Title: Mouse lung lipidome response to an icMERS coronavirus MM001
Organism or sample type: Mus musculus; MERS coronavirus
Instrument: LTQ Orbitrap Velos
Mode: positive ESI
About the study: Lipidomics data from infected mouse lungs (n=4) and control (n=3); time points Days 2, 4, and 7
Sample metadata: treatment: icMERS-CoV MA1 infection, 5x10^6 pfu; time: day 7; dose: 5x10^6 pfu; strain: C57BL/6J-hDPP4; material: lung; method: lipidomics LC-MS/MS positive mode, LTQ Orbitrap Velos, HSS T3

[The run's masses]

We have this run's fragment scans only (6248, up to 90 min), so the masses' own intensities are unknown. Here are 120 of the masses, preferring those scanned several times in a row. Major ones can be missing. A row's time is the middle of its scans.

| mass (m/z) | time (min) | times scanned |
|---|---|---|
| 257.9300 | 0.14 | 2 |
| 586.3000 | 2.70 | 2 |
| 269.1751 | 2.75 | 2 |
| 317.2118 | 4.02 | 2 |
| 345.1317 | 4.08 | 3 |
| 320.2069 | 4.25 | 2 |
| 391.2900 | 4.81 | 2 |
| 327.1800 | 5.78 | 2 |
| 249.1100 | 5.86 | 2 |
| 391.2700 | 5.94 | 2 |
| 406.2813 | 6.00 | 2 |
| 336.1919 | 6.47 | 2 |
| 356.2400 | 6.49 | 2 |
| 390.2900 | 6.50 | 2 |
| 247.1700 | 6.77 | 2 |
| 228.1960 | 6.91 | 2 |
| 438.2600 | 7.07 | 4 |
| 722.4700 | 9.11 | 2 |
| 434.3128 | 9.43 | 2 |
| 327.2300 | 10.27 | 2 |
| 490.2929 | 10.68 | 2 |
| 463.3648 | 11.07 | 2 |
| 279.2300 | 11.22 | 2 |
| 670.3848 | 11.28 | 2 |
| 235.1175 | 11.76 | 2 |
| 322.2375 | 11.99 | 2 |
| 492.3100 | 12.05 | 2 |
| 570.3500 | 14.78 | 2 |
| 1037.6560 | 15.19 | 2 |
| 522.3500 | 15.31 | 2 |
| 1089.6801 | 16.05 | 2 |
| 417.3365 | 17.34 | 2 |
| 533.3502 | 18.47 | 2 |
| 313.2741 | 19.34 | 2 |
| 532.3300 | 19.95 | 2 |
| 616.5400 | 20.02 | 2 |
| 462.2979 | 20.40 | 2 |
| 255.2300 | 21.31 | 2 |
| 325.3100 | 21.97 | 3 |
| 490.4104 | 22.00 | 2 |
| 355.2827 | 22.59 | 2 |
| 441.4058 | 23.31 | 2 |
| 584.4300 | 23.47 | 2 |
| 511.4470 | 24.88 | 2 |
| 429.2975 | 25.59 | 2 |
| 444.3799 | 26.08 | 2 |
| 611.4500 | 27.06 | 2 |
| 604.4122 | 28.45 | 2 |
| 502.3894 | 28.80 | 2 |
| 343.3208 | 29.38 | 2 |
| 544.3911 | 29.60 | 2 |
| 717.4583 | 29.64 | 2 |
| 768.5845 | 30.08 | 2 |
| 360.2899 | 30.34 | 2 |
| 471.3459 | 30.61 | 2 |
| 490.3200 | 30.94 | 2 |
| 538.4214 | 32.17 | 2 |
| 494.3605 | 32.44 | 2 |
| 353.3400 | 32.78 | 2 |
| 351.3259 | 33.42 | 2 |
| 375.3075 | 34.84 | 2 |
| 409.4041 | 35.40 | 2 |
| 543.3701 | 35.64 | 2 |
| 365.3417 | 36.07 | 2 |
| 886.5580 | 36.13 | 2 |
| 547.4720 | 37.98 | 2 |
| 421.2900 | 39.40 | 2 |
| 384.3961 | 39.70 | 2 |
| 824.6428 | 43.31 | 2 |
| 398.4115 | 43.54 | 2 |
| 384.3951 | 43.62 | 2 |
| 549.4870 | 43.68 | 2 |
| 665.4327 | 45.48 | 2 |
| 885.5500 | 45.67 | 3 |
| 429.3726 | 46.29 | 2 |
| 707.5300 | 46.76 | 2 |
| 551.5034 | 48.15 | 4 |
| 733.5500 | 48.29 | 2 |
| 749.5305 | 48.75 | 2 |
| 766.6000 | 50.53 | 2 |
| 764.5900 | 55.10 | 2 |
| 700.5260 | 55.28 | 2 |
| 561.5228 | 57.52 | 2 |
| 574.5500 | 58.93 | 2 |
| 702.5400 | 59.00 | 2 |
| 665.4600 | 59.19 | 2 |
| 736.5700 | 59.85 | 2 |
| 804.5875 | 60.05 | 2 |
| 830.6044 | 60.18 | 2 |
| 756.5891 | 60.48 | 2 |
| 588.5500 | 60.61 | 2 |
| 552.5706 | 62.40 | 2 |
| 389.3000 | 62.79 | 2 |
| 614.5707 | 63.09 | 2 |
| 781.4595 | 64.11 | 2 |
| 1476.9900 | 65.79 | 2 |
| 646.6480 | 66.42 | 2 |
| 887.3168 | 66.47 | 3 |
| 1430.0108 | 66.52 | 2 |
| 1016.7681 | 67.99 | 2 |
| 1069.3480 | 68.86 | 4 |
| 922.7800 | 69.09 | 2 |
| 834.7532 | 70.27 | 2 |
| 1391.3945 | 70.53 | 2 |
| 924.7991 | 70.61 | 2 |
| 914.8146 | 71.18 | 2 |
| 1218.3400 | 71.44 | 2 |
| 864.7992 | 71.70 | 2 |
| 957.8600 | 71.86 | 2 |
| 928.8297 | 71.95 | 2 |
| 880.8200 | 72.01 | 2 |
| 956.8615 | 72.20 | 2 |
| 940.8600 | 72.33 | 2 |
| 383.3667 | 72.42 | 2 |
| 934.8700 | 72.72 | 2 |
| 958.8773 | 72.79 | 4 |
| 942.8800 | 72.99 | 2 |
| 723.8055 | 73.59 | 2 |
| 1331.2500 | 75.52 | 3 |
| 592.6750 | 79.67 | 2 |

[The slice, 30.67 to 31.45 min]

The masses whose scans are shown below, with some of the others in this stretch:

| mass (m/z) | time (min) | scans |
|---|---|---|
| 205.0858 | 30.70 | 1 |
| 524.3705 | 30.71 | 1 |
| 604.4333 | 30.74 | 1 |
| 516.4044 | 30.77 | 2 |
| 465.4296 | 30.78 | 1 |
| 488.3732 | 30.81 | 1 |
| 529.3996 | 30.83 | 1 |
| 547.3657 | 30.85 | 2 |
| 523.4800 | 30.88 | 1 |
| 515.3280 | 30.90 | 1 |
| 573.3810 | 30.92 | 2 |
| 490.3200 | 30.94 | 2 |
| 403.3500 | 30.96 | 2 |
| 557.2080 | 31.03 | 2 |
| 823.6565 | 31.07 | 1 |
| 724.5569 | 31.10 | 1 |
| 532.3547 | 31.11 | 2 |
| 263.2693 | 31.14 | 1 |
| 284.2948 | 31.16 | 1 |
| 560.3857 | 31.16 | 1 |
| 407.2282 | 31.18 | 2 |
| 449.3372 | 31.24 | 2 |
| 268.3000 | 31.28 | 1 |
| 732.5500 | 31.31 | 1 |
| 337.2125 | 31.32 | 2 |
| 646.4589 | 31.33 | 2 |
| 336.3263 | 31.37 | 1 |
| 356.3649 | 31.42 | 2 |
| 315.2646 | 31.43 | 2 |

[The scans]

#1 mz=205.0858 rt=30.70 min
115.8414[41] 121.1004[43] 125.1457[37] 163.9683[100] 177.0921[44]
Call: Ion formula probably C12H13O3+.

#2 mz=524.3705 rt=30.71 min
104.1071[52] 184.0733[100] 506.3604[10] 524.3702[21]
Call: lysophosphatidylcholine; LPC 18:0; C26H54NO7P; [M+H]+.
Peaks: m/z 104.1071 C5H14NO+; m/z 184.0733 C5H15NO4P+; m/z 506.3604 C26H53NO6P+ (loss of H2O); m/z 524.3702 C26H55NO7P+ (precursor)

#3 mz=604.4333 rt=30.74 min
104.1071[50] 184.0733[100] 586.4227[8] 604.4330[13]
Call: LPC 24:2, C32H62NO7P, [M+H]+; lysophosphatidylcholine by its class-specific fragments.
Peaks: m/z 104.1071 C5H14NO+; m/z 184.0733 C5H15NO4P+; m/z 586.4227 C32H61NO6P+ (loss of H2O); m/z 604.4330 C32H63NO7P+ (precursor)

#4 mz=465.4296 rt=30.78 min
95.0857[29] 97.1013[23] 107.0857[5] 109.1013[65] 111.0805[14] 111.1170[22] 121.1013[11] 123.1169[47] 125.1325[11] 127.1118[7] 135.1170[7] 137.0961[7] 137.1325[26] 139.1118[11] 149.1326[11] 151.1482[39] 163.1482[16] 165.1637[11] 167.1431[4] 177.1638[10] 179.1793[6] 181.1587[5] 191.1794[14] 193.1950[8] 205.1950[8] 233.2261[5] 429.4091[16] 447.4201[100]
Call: Ion formula C30H57O3+; adduct and structure open.
Peaks: m/z 95.0857 C7H11+; m/z 97.1013 C7H13+; m/z 107.0857 C8H11+; m/z 109.1013 C8H13+; m/z 111.0805 C7H11O+; m/z 111.1170 C8H15+; m/z 121.1013 C9H13+; m/z 123.1169 C9H15+; m/z 125.1325 C9H17+; m/z 127.1118 C8H15O+; m/z 135.1170 C10H15+; m/z 137.0961 C9H13O+; m/z 137.1325 C10H17+; m/z 139.1118 C9H15O+; m/z 149.1326 C11H17+; m/z 151.1482 C11H19+; m/z 163.1482 C12H19+; m/z 165.1637 C12H21+; m/z 167.1431 C11H19O+; m/z 177.1638 C13H21+; m/z 179.1793 C13H23+; m/z 181.1587 C12H21O+; m/z 191.1794 C14H23+; m/z 193.1950 C14H25+; m/z 205.1950 C15H25+; m/z 233.2261 C17H29+; m/z 429.4091 C30H53O+ (loss of 2 H2O); m/z 447.4201 C30H55O2+ (loss of H2O)

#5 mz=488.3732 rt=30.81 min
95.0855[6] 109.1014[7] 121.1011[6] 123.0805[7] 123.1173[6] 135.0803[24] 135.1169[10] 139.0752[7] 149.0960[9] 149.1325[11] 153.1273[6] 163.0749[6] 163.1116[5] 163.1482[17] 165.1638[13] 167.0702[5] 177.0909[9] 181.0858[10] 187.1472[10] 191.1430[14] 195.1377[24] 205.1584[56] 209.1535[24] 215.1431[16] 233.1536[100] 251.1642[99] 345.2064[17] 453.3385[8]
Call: Ion C30H50NO4+, likely [M+NH4]+ of C30H46O4; structure open.
Peaks: m/z 95.0855 C7H11+; m/z 109.1014 C8H13+; m/z 121.1011 C9H13+; m/z 123.0805 C8H11O+; m/z 123.1173 C9H15+; m/z 135.0803 C9H11O+; m/z 135.1169 C10H15+; m/z 139.0752 C8H11O2+; m/z 149.0960 C10H13O+; m/z 149.1325 C11H17+; m/z 153.1273 C10H17O+; m/z 163.0749 C10H11O2+; m/z 163.1116 C11H15O+; m/z 163.1482 C12H19+; m/z 165.1638 C12H21+; m/z 167.0702 C9H11O3+; m/z 177.0909 C11H13O2+; m/z 181.0858 C10H13O3+; m/z 187.1472 C14H19+; m/z 191.1430 C13H19O+; m/z 195.1377 C12H19O2+; m/z 205.1584 C14H21O+; m/z 209.1535 C13H21O2+; m/z 215.1431 C15H19O+; m/z 233.1536 C15H21O2+; m/z 251.1642 C15H23O3+; m/z 345.2064 C21H29O4+; m/z 453.3385 C30H45O3+ (loss of H2O + NH3)

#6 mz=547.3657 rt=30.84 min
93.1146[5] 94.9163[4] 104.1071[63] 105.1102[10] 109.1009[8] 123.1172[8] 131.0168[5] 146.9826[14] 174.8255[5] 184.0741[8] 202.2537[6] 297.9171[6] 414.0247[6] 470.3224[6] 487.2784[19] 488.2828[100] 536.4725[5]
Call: By mass alone: 123.1172 C9H15+, 109.1009 C8H13+, 104.1071 C5H14NO+.

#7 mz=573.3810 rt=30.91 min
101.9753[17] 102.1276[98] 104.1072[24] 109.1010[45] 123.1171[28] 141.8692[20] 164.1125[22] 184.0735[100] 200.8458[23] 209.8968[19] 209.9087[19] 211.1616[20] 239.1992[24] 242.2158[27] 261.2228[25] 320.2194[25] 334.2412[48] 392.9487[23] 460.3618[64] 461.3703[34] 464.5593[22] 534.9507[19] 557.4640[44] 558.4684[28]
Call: By mass alone: 123.1171 C9H15+, 109.1010 C8H13+, 104.1072 C5H14NO+, 102.1276 C6H16N+.

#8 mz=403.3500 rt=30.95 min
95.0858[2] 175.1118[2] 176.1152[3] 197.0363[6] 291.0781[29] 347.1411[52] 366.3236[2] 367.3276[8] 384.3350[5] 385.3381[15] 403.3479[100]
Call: Losses from the precursor: H2O to 385.3381, 2 H2O to 367.3276.

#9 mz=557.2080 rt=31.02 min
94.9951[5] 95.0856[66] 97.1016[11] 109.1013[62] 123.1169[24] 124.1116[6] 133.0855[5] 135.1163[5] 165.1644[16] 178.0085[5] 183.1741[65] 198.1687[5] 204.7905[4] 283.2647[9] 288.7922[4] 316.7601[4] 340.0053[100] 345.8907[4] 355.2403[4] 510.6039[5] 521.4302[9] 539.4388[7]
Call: By mass alone: 165.1644 C12H21+, 123.1169 C9H15+, 109.1013 C8H13+, 97.1016 C7H13+, 95.0856 C7H11+.

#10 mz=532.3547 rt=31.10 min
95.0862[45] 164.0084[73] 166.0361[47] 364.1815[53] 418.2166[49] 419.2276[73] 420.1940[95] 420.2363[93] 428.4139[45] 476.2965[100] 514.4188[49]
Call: Ion formula probably C38H46NO+.

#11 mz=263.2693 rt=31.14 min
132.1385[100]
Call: Ion formula probably C14H35N2O2+.
Peaks: m/z 132.1385 C7H18NO+

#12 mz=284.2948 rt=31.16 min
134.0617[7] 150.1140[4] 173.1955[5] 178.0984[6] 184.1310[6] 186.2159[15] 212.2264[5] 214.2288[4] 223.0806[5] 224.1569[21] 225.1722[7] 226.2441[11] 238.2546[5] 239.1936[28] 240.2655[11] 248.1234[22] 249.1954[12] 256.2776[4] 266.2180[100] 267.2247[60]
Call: Ion formula probably C18H38NO+.

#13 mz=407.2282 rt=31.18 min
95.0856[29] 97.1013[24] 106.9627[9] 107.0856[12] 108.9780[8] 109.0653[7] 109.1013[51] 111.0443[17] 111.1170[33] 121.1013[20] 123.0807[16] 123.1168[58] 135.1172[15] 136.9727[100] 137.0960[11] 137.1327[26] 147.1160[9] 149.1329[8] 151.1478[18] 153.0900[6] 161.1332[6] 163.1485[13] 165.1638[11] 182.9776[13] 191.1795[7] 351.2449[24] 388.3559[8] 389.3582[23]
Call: By mass alone: 165.1638 C12H21+, 163.1485 C12H19+, 161.1332 C12H17+, 151.1478 C11H19+, 149.1329 C11H17+, 137.1327 C10H17+, 135.1172 C10H15+, 123.1168 C9H15+, 121.1013 C9H13+, 111.1170 C8H15+, 109.1013 C8H13+, 107.0856 C8H11+, 97.1013 C7H13+, 95.0856 C7H11+.

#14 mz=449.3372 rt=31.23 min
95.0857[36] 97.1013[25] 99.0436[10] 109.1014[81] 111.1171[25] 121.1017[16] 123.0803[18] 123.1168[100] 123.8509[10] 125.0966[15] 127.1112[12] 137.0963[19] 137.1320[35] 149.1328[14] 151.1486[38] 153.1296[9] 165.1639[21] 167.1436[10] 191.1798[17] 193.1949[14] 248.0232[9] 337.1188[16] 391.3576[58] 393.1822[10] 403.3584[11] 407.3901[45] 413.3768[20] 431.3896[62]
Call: By mass alone: 165.1639 C12H21+, 151.1486 C11H19+, 149.1328 C11H17+, 123.1168 C9H15+, 121.1017 C9H13+, 111.1171 C8H15+, 109.1014 C8H13+, 97.1013 C7H13+, 95.0857 C7H11+.

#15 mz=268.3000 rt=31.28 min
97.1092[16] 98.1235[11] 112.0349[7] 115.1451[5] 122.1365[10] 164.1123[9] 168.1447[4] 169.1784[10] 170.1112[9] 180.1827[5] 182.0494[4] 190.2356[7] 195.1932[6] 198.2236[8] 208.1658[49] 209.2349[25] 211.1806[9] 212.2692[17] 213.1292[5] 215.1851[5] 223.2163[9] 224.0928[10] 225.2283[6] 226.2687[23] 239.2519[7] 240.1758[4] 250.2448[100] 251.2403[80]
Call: Ion formula probably C18H38N+. Some main peaks are unassigned, so the spectrum may be mixed.

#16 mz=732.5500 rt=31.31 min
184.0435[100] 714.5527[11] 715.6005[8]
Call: Tentative formulas, best first: C40H79NO8P+, score 0.15.

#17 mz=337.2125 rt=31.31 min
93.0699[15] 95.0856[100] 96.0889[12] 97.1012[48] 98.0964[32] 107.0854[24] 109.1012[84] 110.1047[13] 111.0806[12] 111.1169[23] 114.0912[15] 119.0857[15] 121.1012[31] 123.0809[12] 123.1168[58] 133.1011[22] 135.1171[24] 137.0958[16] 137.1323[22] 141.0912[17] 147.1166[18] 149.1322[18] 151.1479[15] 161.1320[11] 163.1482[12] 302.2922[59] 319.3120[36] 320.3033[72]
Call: By mass alone: 163.1482 C12H19+, 151.1479 C11H19+, 149.1322 C11H17+, 147.1166 C11H15+, 137.1323 C10H17+, 135.1171 C10H15+, 133.1011 C10H13+, 123.1168 C9H15+, 121.1012 C9H13+, 119.0857 C9H11+, 111.1169 C8H15+, 109.1012 C8H13+, 107.0854 C8H11+, 98.0964 C6H12N+, 97.1012 C7H13+, 95.0856 C7H11+, 93.0699 C7H9+.

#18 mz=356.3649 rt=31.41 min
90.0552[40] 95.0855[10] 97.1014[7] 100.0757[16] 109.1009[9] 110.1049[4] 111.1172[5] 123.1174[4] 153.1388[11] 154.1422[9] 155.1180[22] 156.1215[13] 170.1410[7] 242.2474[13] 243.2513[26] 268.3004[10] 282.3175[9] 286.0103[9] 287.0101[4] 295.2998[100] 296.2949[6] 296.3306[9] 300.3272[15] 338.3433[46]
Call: By mass alone: 153.1388 C9H17N2+, 109.1009 C8H13+, 97.1014 C7H13+, 95.0855 C7H11+, 90.0552 C3H8NO2+.

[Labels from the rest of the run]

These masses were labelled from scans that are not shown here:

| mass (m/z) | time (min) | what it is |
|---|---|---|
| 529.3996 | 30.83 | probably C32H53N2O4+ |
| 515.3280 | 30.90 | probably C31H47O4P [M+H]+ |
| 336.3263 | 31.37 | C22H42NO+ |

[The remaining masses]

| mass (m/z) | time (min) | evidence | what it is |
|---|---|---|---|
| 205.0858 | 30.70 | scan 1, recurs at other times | tentatively C12H13O3+ (perhaps background, or a peak's tail) |
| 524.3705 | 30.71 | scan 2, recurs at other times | LPC 18:0, C26H54NO7P [M+H]+ (perhaps background, or a peak's tail) |
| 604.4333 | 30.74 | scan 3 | LPC 24:2, C32H62NO7P [M+H]+ |
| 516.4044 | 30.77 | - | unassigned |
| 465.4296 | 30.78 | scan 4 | C30H57O3+ |
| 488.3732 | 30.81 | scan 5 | probably C30H46O4 [M+NH4]+ |
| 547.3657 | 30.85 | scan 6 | unassigned |
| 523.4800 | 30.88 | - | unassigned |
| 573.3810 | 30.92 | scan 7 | unassigned |
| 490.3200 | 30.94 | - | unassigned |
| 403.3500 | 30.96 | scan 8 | unassigned |
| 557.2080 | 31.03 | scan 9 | unassigned |
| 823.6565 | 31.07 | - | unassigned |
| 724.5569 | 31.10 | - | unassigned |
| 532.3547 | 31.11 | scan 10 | tentatively C38H46NO+ |
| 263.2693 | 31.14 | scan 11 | tentatively C14H35N2O2+ |
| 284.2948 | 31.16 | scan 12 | tentatively C18H38NO+ |
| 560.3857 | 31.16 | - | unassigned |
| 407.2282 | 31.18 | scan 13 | unassigned |
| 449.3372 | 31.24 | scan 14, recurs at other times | unassigned (perhaps background, or a peak's tail) |
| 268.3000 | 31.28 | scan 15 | tentatively C18H38N+ (the spectrum may be mixed) |
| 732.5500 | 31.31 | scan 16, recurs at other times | unassigned (perhaps background, or a peak's tail) |
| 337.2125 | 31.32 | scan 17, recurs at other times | unassigned (perhaps background, or a peak's tail) |
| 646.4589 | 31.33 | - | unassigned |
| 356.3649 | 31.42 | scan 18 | unassigned |
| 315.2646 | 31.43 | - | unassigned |